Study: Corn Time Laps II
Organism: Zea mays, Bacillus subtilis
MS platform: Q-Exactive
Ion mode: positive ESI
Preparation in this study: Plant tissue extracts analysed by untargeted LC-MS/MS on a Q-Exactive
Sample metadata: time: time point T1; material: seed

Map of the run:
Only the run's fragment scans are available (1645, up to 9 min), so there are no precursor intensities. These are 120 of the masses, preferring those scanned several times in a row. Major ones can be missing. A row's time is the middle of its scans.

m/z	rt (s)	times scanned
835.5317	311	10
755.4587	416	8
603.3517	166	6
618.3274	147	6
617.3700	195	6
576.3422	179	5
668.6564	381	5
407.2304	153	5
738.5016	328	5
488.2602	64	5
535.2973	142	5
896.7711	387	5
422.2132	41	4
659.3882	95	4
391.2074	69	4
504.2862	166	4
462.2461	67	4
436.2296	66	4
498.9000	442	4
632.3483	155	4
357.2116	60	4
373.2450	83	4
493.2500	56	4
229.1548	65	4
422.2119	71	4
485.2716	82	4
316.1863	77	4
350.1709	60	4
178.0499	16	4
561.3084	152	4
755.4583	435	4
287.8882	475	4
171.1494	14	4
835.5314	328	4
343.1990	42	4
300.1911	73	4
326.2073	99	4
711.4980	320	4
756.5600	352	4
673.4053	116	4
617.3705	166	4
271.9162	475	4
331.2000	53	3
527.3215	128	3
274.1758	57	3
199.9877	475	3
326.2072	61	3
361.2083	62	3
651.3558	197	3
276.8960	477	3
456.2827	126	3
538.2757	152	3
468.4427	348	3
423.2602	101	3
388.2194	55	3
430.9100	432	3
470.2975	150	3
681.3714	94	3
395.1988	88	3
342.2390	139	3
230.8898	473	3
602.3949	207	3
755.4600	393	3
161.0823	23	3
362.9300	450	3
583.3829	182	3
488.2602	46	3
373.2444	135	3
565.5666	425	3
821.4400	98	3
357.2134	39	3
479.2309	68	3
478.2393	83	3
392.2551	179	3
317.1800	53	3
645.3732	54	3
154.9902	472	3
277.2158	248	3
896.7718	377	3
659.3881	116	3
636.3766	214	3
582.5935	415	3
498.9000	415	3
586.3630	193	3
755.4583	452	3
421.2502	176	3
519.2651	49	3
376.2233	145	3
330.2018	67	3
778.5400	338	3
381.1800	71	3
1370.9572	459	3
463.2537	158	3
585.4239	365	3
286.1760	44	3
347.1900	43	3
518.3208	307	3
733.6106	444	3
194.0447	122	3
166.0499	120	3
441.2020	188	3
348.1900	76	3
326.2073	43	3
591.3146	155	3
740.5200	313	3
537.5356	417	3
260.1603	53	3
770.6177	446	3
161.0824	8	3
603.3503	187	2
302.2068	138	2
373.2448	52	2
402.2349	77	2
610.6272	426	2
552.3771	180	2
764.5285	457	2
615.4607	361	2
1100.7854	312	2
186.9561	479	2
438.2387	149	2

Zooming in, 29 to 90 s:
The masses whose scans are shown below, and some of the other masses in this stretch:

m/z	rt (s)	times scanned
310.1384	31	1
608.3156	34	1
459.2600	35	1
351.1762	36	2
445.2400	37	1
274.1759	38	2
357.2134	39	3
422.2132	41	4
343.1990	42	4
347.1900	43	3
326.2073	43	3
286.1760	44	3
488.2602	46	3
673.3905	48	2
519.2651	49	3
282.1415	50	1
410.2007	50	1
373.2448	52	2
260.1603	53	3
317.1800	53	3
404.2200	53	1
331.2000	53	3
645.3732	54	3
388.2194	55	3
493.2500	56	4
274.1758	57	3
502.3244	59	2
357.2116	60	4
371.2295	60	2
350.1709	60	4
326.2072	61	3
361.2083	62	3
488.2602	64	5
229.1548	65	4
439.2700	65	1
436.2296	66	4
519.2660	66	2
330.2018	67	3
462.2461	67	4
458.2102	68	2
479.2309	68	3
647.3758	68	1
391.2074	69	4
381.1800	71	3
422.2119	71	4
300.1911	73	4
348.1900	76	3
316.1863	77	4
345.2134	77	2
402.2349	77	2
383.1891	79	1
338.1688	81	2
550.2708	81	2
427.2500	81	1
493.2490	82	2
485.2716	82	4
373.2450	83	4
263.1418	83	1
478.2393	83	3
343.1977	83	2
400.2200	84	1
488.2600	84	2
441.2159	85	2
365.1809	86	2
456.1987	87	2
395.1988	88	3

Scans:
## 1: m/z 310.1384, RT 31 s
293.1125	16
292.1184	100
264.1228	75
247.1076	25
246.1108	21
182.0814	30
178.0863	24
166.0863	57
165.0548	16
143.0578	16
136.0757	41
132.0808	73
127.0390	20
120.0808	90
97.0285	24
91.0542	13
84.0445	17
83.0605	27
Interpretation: Composition C14H20N3O5+; not identified further.
Fragment ions: 83.0605 C4H7N2+ | 84.0445 C4H6NO+ | 91.0542 C7H7+ | 97.0285 C5H5O2+ | 120.0808 C8H10N+ | 127.0390 C6H7O3+ | 132.0808 C9H10N+ | 136.0757 C8H10NO+ | 165.0548 C9H9O3+ | 166.0863 C9H12NO2+ | 178.0863 C10H12NO2+ | 182.0814 C9H12NO3+ | 247.1076 C13H15N2O3+ (CH5NO2 lost) | 293.1125 C14H17N2O5+ (NH3 lost)

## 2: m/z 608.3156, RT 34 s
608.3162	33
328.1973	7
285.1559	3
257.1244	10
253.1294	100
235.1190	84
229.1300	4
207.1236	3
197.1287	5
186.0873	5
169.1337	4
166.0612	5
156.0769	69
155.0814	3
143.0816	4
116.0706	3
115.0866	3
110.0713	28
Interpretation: Likely formula C26H41N9O8 ([M+H]+, ion C26H42N9O8+). Class: Polypeptides.
Fragment ions: 110.0713 C5H8N3+ | 143.0816 C6H11N2O2+ | 156.0769 C6H10N3O2+ | 166.0612 C7H8N3O2+ | 186.0873 C7H12N3O3+ | 197.1287 C10H17N2O2+ | 608.3162 precursor

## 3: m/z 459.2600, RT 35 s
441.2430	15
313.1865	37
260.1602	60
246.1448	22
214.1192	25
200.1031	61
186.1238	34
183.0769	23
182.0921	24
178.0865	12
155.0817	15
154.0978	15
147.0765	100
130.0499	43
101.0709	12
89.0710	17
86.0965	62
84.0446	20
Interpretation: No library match. Formula: undetermined. Fragments with one fitting formula: 130.0499 C5H8NO3+, 101.0709 C4H9N2O+, 89.0710 C3H9N2O+, 86.0965 C5H12N+, 84.0446 C4H6NO+.

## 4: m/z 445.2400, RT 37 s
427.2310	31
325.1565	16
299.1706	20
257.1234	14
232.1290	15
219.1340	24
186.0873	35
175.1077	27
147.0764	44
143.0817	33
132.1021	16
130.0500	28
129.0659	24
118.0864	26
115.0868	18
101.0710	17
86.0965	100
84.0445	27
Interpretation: Best ion formula, uncertain: C18H33N6O7+.
Fragment ions: 84.0445 C4H6NO+ | 86.0965 C5H12N+ | 101.0710 C4H9N2O+ | 115.0868 C5H11N2O+ | 118.0864 C5H12NO2+ | 129.0659 C5H9N2O2+ | 130.0500 C5H8NO3+ | 132.1021 C6H14NO2+ | 143.0817 C6H11N2O2+ | 147.0764 C5H11N2O3+ | 175.1077 C7H15N2O3+ | 186.0873 C7H12N3O3+ | 232.1290 C9H18N3O4+ | 257.1234 C10H17N4O4+ | 299.1706 C13H23N4O4+ | 427.2310 C18H31N6O6+ (H2O lost)

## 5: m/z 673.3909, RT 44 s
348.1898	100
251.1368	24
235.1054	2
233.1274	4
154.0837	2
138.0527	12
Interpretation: Composition C32H54N6NaO8+; not identified further. Class: Polypeptides.
Fragment ions: 138.0527 C5H9NNaO2+

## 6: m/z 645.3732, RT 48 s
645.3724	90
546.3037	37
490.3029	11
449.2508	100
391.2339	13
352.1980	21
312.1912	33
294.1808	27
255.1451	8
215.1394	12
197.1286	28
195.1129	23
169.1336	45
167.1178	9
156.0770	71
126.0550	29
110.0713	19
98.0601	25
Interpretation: Likely formula C31H48N8O7 ([M+H]+, ion C31H49N8O7+). Class: Polypeptides.
Ranked candidates for C31H48N8O7 [M+H]+: CC(C)C(N)C(=O)N1CCCC1C(=O)N1CCCC1C(=O)N1CCCC1C(=O)NC(C(=O)NC(Cc1cnc[nH]1)C(=O)O)C(C)C (in silico), p=0.16 | none of these, p=0.84
Fragment ions: 98.0601 C5H8NO+ | 110.0713 C5H8N3+ | 126.0550 C6H8NO2+ | 156.0770 C6H10N3O2+ | 167.1178 C9H15N2O+ | 169.1336 C9H17N2O+ | 195.1129 C10H15N2O2+ | 197.1286 C10H17N2O2+ | 215.1394 C10H19N2O3+ | 294.1808 C15H24N3O3+ | 352.1980 C16H26N5O4+ | 490.3029 C25H40N5O5+ | 546.3037 C26H40N7O6+ (C5H9NO lost) | 645.3724 precursor

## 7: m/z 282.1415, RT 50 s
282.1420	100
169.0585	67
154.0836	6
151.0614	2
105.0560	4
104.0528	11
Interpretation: Likely formula C11H21N3O4 ([M+Na]+, ion C11H21N3NaO4+). Class: Carboxylic acids and derivatives. Another ion of the same compound would help confirm this.
Fragment ions: 154.0836 C6H13NNaO2+ | 169.0585 C5H10N2NaO3+ | 282.1420 precursor

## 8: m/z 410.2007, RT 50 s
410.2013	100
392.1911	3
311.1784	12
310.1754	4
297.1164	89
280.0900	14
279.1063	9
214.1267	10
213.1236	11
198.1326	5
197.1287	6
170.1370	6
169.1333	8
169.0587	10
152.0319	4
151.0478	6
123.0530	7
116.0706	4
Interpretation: Likely formula C16H29N5O6 ([M+Na]+, ion C16H29N5NaO6+). Another ion of the same compound would help confirm this.
Fragment ions: 116.0706 C5H10NO2+ | 123.0530 C4H8N2NaO+ | 151.0478 C5H8N2NaO2+ | 152.0319 C5H7NNaO3+ | 169.0587 C5H10N2NaO3+ | 169.1333 C9H17N2O+ | 170.1370 C5H17N5Na+ | 198.1326 C6H17N5NaO+ | 214.1267 C6H17N5NaO2+ | 279.1063 C10H16N4NaO4+ | 280.0900 C10H15N3NaO5+ | 297.1164 C10H18N4NaO5+ | 410.2013 precursor

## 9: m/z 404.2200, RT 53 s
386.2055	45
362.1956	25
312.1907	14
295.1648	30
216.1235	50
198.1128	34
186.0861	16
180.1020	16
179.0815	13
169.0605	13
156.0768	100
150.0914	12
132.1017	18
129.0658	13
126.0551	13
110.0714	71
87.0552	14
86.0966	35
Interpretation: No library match. Candidate ion formulas, none certain: C21H30N3O5+ 0.17. Fragments with one fitting formula: 169.0605 C7H9N2O3+, 87.0552 C3H7N2O+, 86.0966 C5H12N+.

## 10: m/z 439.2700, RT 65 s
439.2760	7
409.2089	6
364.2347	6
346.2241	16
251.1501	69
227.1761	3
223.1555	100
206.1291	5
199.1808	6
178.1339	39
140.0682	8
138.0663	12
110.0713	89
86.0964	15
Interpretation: Likely formula C20H34N6O5 ([M+H]+, ion C20H35N6O5+). Class: Polypeptides.
Fragment ions: 86.0964 C5H12N+ | 110.0713 C5H8N3+ | 138.0663 C6H8N3O+ | 178.1339 C10H16N3+ | 199.1808 C11H23N2O+ | 206.1291 C11H16N3O+ | 251.1501 C12H19N4O2+ | 346.2241 C18H28N5O2+ (C2H7NO3 lost) | 364.2347 C18H30N5O3+ (C2H5NO2 lost)

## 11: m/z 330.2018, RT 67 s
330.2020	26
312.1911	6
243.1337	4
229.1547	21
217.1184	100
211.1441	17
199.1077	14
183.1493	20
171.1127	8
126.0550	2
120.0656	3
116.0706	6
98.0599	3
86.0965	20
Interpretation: Likely formula C15H27N3O5 ([M+H]+, ion C15H28N3O5+). Class: Carboxylic acids and derivatives.
Fragment ions: 86.0965 C5H12N+ | 116.0706 C5H10NO2+ | 171.1127 C8H15N2O2+ | 183.1493 C10H19N2O+ | 199.1077 C9H15N2O3+ | 211.1441 C11H19N2O2+ | 217.1184 C9H17N2O4+ | 229.1547 C11H21N2O3+ | 312.1911 C15H26N3O4+ (H2O lost) | 330.2020 precursor

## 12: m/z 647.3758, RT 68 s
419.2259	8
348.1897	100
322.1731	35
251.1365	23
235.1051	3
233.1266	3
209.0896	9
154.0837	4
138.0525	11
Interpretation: Best ion formula, uncertain: C31H49N8O7+. What was isolated is the M+2 isotope of that ion.

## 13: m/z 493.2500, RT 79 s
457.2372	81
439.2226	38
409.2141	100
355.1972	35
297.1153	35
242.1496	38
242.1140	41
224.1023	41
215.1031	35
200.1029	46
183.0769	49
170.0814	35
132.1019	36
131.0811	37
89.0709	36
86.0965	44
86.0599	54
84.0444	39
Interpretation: Best ion formula, uncertain: C20H37N4O10+. This scan alone may not settle the call.
Fragment ions: 84.0444 C4H6NO+ | 86.0599 C4H8NO+ | 86.0965 C5H12N+ | 89.0709 C3H9N2O+ | 131.0811 C5H11N2O2+ | 132.1019 C6H14NO2+ | 170.0814 C8H12NO3+ | 183.0769 C8H11N2O3+ | 200.1029 C8H14N3O3+ | 215.1031 C9H15N2O4+ | 224.1023 C10H14N3O3+ | 242.1140 C10H16N3O4+ | 242.1496 C11H20N3O3+

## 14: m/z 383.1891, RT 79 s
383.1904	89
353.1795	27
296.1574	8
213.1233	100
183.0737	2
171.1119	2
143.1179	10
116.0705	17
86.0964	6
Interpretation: Likely formula C15H28N4O6 ([M+Na]+, ion C15H28N4NaO6+). Another ion of the same compound would help confirm this.
Fragment ions: 86.0964 C5H12N+ | 116.0705 C5H10NO2+ | 143.1179 C7H15N2O+ | 213.1233 C10H17N2O3+ | 296.1574 C12H23N3NaO4+ (C3H5NO2 lost) | 353.1795 C14H26N4NaO5+ (CH2O lost) | 383.1904 precursor

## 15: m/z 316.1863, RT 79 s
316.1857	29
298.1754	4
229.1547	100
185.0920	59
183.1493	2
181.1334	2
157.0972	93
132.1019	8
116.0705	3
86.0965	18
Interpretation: Likely formula C14H25N3O5 ([M+H]+, ion C14H26N3O5+).
Fragment ions: 86.0965 C5H12N+ | 132.1019 C6H14NO2+ | 157.0972 C7H13N2O2+ | 185.0920 C8H13N2O3+ | 229.1547 C11H21N2O3+ (C3H5NO2 lost) | 316.1857 precursor

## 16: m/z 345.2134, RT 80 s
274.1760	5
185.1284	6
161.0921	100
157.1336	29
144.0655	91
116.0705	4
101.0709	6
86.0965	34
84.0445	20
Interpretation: Likely formula C15H28N4O5 ([M+H]+, ion C15H29N4O5+). Class: Polypeptides.
Fragment ions: 84.0445 C4H6NO+ | 86.0965 C5H12N+ | 101.0709 C4H9N2O+ | 144.0655 C6H10NO3+ | 157.1336 C8H17N2O+ | 161.0921 C6H13N2O3+ | 185.1284 C9H17N2O2+ | 274.1760 C12H24N3O4+ (C3H5NO lost)

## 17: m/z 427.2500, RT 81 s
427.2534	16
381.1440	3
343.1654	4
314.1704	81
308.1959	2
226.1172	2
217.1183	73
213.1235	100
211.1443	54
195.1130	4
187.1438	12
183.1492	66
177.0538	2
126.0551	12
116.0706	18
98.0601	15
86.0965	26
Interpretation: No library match. Formula: undetermined. Fragments with one fitting formula: 116.0706 C5H10NO2+, 86.0965 C5H12N+.

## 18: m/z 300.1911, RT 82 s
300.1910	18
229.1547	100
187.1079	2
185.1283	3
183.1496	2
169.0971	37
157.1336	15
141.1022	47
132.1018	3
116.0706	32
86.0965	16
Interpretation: Tentatively Ala-Pro-Ile, CCC(C)C(NC(=O)C1CCCN1C(=O)C(C)N)C(=O)O or a related isomer (C14H25N3O4, [M+H]+).
Ranked candidates for C14H25N3O4 [M+H]+: Ala-Pro-Ile, CCC(C)C(NC(=O)C1CCCN1C(=O)C(C)N)C(=O)O, p=0.29 | Ala-Ile-Pro, CCC(C)C(NC(=O)C(C)N)C(=O)N1CCCC1C(=O)O, p=0.09 | Ala-Pro-Leu, CC(C)CC(NC(=O)C1CCCN1C(=O)C(C)N)C(=O)O, p=0.06 | Ala-Leu-Pro, CC(C)CC(NC(=O)C(C)N)C(=O)N1CCCC1C(=O)O, p=0.04 | none of these, p=0.52
Fragment ions: 86.0965 C5H12N+ | 116.0706 C5H10NO2+ | 141.1022 C7H13N2O+ | 157.1336 C8H17N2O+ | 169.0971 C8H13N2O2+ | 229.1547 C11H21N2O3+ (C3H5NO lost) | 300.1910 precursor

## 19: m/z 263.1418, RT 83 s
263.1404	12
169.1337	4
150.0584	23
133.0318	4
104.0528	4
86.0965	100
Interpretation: Likely formula C11H22N2O3S ([M+H]+, ion C11H23N2O3S+). Class: Carboxylic acids and derivatives.
Ranked candidates for C11H22N2O3S [M+H]+: Leu-met, CSCCC(NC(=O)C(N)CC(C)C)C(=O)O, p=0.17 | H-Ile-Met-OH, CCC(C)C(N)C(=O)NC(CCSC)C(=O)O, p=0.07 | none of these, p=0.76
Fragment ions: 86.0965 C5H12N+ | 133.0318 C5H9O2S+ | 150.0584 C5H12NO2S+ | 169.1337 C9H17N2O+ (C2H6O2S lost) | 263.1404 precursor

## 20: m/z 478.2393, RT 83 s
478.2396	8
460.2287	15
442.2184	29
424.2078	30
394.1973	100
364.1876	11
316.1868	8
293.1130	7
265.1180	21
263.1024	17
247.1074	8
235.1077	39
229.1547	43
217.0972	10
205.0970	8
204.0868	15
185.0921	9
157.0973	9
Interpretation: Best ion formula, uncertain: C20H36N3O10+.
Ranked candidates for C20H35N3O10 [M+H]+: CC(C)CC(NC(=O)C1CCCN1C(=O)C(CO)NCC(=O)C(O)C(O)C(O)CO)C(=O)O (in silico), p=0.06 | CCC(C)C(NC(=O)C1CCCN1C(=O)C(CO)NCC(=O)C(O)C(O)C(O)CO)C(=O)O (in silico), p=0.04 | none of these, p=0.90
Fragment ions: 157.0973 C7H13N2O2+ | 185.0921 C8H13N2O3+ | 204.0868 C8H14NO5+ | 205.0970 C11H13N2O2+ | 217.0972 C12H13N2O2+ | 229.1547 C11H21N2O3+ | 235.1077 C12H15N2O3+ | 247.1074 C13H15N2O3+ | 316.1868 C14H26N3O5+ | 364.1876 C18H26N3O5+ | 394.1973 C19H28N3O6+ | 424.2078 C20H30N3O7+ (3 H2O lost) | 442.2184 C20H32N3O8+ (2 H2O lost) | 460.2287 C20H34N3O9+ (H2O lost) | 478.2396 precursor

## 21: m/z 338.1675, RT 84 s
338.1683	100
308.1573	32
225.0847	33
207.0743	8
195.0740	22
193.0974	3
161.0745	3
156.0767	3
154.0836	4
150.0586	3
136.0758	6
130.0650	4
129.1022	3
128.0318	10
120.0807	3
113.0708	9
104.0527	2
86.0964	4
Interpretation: Comes out with scan 15, and the two masses fit one molecule, C14H25N3O5, as [M+H]+ there and [M+Na]+ here. That would make the ion C14H25N3NaO5+.
Fragment ions: 86.0964 C5H12N+ | 113.0708 C5H9N2O+ | 120.0807 C8H10N+ | 128.0318 C3H7NNaO3+ | 129.1022 C6H13N2O+ | 130.0650 C9H8N+ | 136.0758 C8H10NO+ | 154.0836 C6H13NNaO2+ | 156.0767 C6H10N3O2+ | 193.0974 C10H13N2O2+ | 195.0740 C7H12N2NaO3+ | 207.0743 C8H12N2NaO3+ | 225.0847 C8H14N2NaO4+ | 308.1573 C13H23N3NaO4+ (CH2O lost) | 338.1683 precursor

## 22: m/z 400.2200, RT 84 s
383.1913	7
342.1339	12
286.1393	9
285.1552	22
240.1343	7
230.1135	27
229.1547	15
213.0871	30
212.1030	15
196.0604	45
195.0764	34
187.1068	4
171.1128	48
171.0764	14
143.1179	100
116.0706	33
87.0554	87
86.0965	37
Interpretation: Likely formula C17H29N5O6 ([M+H]+, ion C17H30N5O6+).
Ranked candidates for C17H29N5O6 [M+H]+: CC(C)CC(NC(=O)CN)C(=O)NC(CC(N)=O)C(=O)N1CCCC1C(=O)O (in silico), p=0.13 | CCC(C)C(NC(=O)CN)C(=O)NC(CC(N)=O)C(=O)N1CCCC1C(=O)O (in silico), p=0.03 | none of these, p=0.84
Fragment ions: 86.0965 C5H12N+ | 87.0554 C3H7N2O+ | 116.0706 C5H10NO2+ | 143.1179 C7H15N2O+ | 171.0764 C7H11N2O3+ | 171.1128 C8H15N2O2+ | 187.1068 C8H15N2O3+ | 195.0764 C9H11N2O3+ | 212.1030 C9H14N3O3+ | 213.0871 C9H13N2O4+ | 229.1547 C11H21N2O3+ | 230.1135 C9H16N3O4+ | 240.1343 C11H18N3O3+ | 285.1552 C12H21N4O4+ | 286.1393 C12H20N3O5+ | 383.1913 C17H27N4O6+ (NH3 lost)

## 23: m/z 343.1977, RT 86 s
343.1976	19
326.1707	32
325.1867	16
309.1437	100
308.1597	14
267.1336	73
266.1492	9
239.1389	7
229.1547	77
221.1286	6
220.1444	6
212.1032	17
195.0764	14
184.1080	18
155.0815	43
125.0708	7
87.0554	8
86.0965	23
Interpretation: Best ion formula, uncertain: C15H27N4O5+.
Fragment ions: 86.0965 C5H12N+ | 87.0554 C3H7N2O+ | 125.0708 C6H9N2O+ | 155.0815 C7H11N2O2+ | 184.1080 C8H14N3O2+ | 195.0764 C9H11N2O3+ | 212.1032 C9H14N3O3+ | 220.1444 C12H18N3O+ | 221.1286 C12H17N2O2+ | 229.1547 C11H21N2O3+ | 239.1389 C12H19N2O3+ | 266.1492 C13H20N3O3+ (C2H7NO2 lost) | 267.1336 C13H19N2O4+ (C2H8N2O lost) | 308.1597 C15H22N3O4+ (H2O + NH3 lost) | 325.1867 C15H25N4O4+ (H2O lost) | 326.1707 C15H24N3O5+ (NH3 lost) | 343.1976 precursor

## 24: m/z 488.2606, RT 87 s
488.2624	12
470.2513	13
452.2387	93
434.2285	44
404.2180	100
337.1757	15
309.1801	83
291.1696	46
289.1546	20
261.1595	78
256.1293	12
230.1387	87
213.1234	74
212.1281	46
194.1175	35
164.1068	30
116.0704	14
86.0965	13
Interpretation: Likely formula C22H37N3O9 ([M+H]+, ion C22H38N3O9+).
Ranked candidates for C22H37N3O9 [M+H]+: CC(C)CC(NCC(=O)C(O)C(O)C(O)CO)C(=O)N1CCCC1C(=O)N1CCCC1C(=O)O (in silico), p=0.09 | CCC(C)C(NCC(=O)C(O)C(O)C(O)CO)C(=O)N1CCCC1C(=O)N1CCCC1C(=O)O (in silico), p=0.05 | none of these, p=0.86
Fragment ions: 86.0965 C5H12N+ | 116.0704 C5H10NO2+ | 164.1068 C10H14NO+ | 194.1175 C11H16NO2+ | 212.1281 C11H18NO3+ | 213.1234 C10H17N2O3+ | 230.1387 C11H20NO4+ | 256.1293 C11H18N3O4+ | 261.1595 C15H21N2O2+ | 291.1696 C16H23N2O3+ | 309.1801 C16H25N2O4+ | 337.1757 C17H25N2O5+ | 404.2180 C21H30N3O5+ | 434.2285 C22H32N3O6+ (3 H2O lost) | 452.2387 C22H34N3O7+ (2 H2O lost) | 470.2513 C22H36N3O8+ (H2O lost) | 488.2624 precursor

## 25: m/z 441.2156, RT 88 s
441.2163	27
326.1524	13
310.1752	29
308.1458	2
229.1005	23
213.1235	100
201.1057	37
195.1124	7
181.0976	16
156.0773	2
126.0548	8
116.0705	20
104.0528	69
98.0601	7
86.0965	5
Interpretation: Likely formula C20H32N4O5S ([M+H]+, ion C20H33N4O5S+). Class: Polypeptides.
Ranked candidates for C20H32N4O5S [M+H]+: CSCCC(N)C(=O)N1CCCC1C(=O)N1CCCC1C(=O)N1CCCC1C(=O)O (in silico), p=0.22 | none of these, p=0.78
Fragment ions: 86.0965 C5H12N+ | 98.0601 C5H8NO+ | 104.0528 C4H10NS+ | 116.0705 C5H10NO2+ | 126.0548 C6H8NO2+ | 181.0976 C9H13N2O2+ | 195.1124 C10H15N2O2+ | 201.1057 C9H17N2OS+ | 213.1235 C10H17N2O3+ | 310.1752 C15H24N3O4+ | 326.1524 C15H24N3O3S+ | 441.2163 precursor

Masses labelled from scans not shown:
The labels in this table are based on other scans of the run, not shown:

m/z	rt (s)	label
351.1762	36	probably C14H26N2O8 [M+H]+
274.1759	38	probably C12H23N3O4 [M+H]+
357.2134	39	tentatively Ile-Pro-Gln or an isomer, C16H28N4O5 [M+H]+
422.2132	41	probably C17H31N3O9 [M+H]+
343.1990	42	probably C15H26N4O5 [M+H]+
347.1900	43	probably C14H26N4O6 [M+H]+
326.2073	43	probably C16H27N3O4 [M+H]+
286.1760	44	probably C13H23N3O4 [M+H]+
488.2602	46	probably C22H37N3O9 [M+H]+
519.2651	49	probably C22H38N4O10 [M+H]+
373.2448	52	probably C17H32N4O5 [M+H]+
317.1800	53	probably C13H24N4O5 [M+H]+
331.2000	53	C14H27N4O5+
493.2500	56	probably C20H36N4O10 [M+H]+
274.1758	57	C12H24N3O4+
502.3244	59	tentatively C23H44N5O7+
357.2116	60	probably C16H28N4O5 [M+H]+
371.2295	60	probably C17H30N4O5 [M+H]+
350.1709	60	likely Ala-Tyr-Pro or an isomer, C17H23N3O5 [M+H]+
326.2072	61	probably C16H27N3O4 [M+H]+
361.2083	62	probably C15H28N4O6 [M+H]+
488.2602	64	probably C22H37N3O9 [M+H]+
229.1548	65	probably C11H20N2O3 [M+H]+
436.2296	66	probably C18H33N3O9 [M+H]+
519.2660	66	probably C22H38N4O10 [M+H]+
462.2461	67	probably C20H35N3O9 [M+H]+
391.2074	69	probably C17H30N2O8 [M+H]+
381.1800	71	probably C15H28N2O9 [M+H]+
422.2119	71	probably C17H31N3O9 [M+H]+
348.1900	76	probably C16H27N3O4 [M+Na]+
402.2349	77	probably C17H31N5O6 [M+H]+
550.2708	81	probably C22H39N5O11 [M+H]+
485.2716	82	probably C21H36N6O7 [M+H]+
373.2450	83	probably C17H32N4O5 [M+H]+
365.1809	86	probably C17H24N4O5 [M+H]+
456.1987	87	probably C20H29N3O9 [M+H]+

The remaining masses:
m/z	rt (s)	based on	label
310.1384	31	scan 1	C14H20N3O5+
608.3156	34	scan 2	probably C26H41N9O8 [M+H]+
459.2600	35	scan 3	unknown
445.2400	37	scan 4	tentatively C18H33N6O7+
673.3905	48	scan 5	C32H54N6NaO8+
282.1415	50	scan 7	probably C11H21N3O4 [M+Na]+
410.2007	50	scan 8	probably C16H29N5O6 [M+Na]+
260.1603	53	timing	probably [M+H]+ of the molecule that gives 282.1415 (C11H21N3O4)
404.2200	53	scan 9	unknown
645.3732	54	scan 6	probably C31H48N8O7 [M+H]+
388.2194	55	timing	probably [M+H]+ of the molecule that gives 410.2007 (C16H29N5O6)
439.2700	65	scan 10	probably C20H34N6O5 [M+H]+
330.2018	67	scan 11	probably C15H27N3O5 [M+H]+
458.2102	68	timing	probably [M+Na]+ of the molecule that gives 436.2296 (C18H33N3O9)
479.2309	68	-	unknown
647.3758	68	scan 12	perhaps an isotope peak of C31H49N8O7+
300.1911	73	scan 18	tentatively Ala-Pro-Ile or an isomer, C14H25N3O4 [M+H]+
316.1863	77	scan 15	probably C14H25N3O5 [M+H]+
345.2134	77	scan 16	probably C15H28N4O5 [M+H]+
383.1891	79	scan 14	probably C15H28N4O6 [M+Na]+
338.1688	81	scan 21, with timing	probably [M+Na]+ of the molecule that gives 316.1863 (C14H25N3O5)
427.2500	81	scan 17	unknown
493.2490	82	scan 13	tentatively C20H37N4O10+
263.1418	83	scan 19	probably C11H22N2O3S [M+H]+
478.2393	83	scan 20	tentatively C20H36N3O10+
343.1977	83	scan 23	tentatively C15H27N4O5+
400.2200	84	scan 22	probably C17H29N5O6 [M+H]+
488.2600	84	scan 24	probably C22H37N3O9 [M+H]+
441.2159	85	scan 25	probably C20H32N4O5S [M+H]+
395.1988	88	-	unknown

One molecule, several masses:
- At 50 s, 2 masses probably come from one molecule, C11H21N3O4: 282.1415 [M+Na]+ and 260.1603 [M+H]+.
- At 50 s, 2 masses probably come from one molecule, C16H29N5O6: 410.2007 [M+Na]+ and 388.2194 [M+H]+.
- At 66 s, 2 masses probably come from one molecule, C18H33N3O9: 436.2296 [M+H]+ and 458.2102 [M+Na]+.
- At 77 s, 2 masses probably come from one molecule, C14H25N3O5: 316.1863 [M+H]+ and 338.1688 [M+Na]+.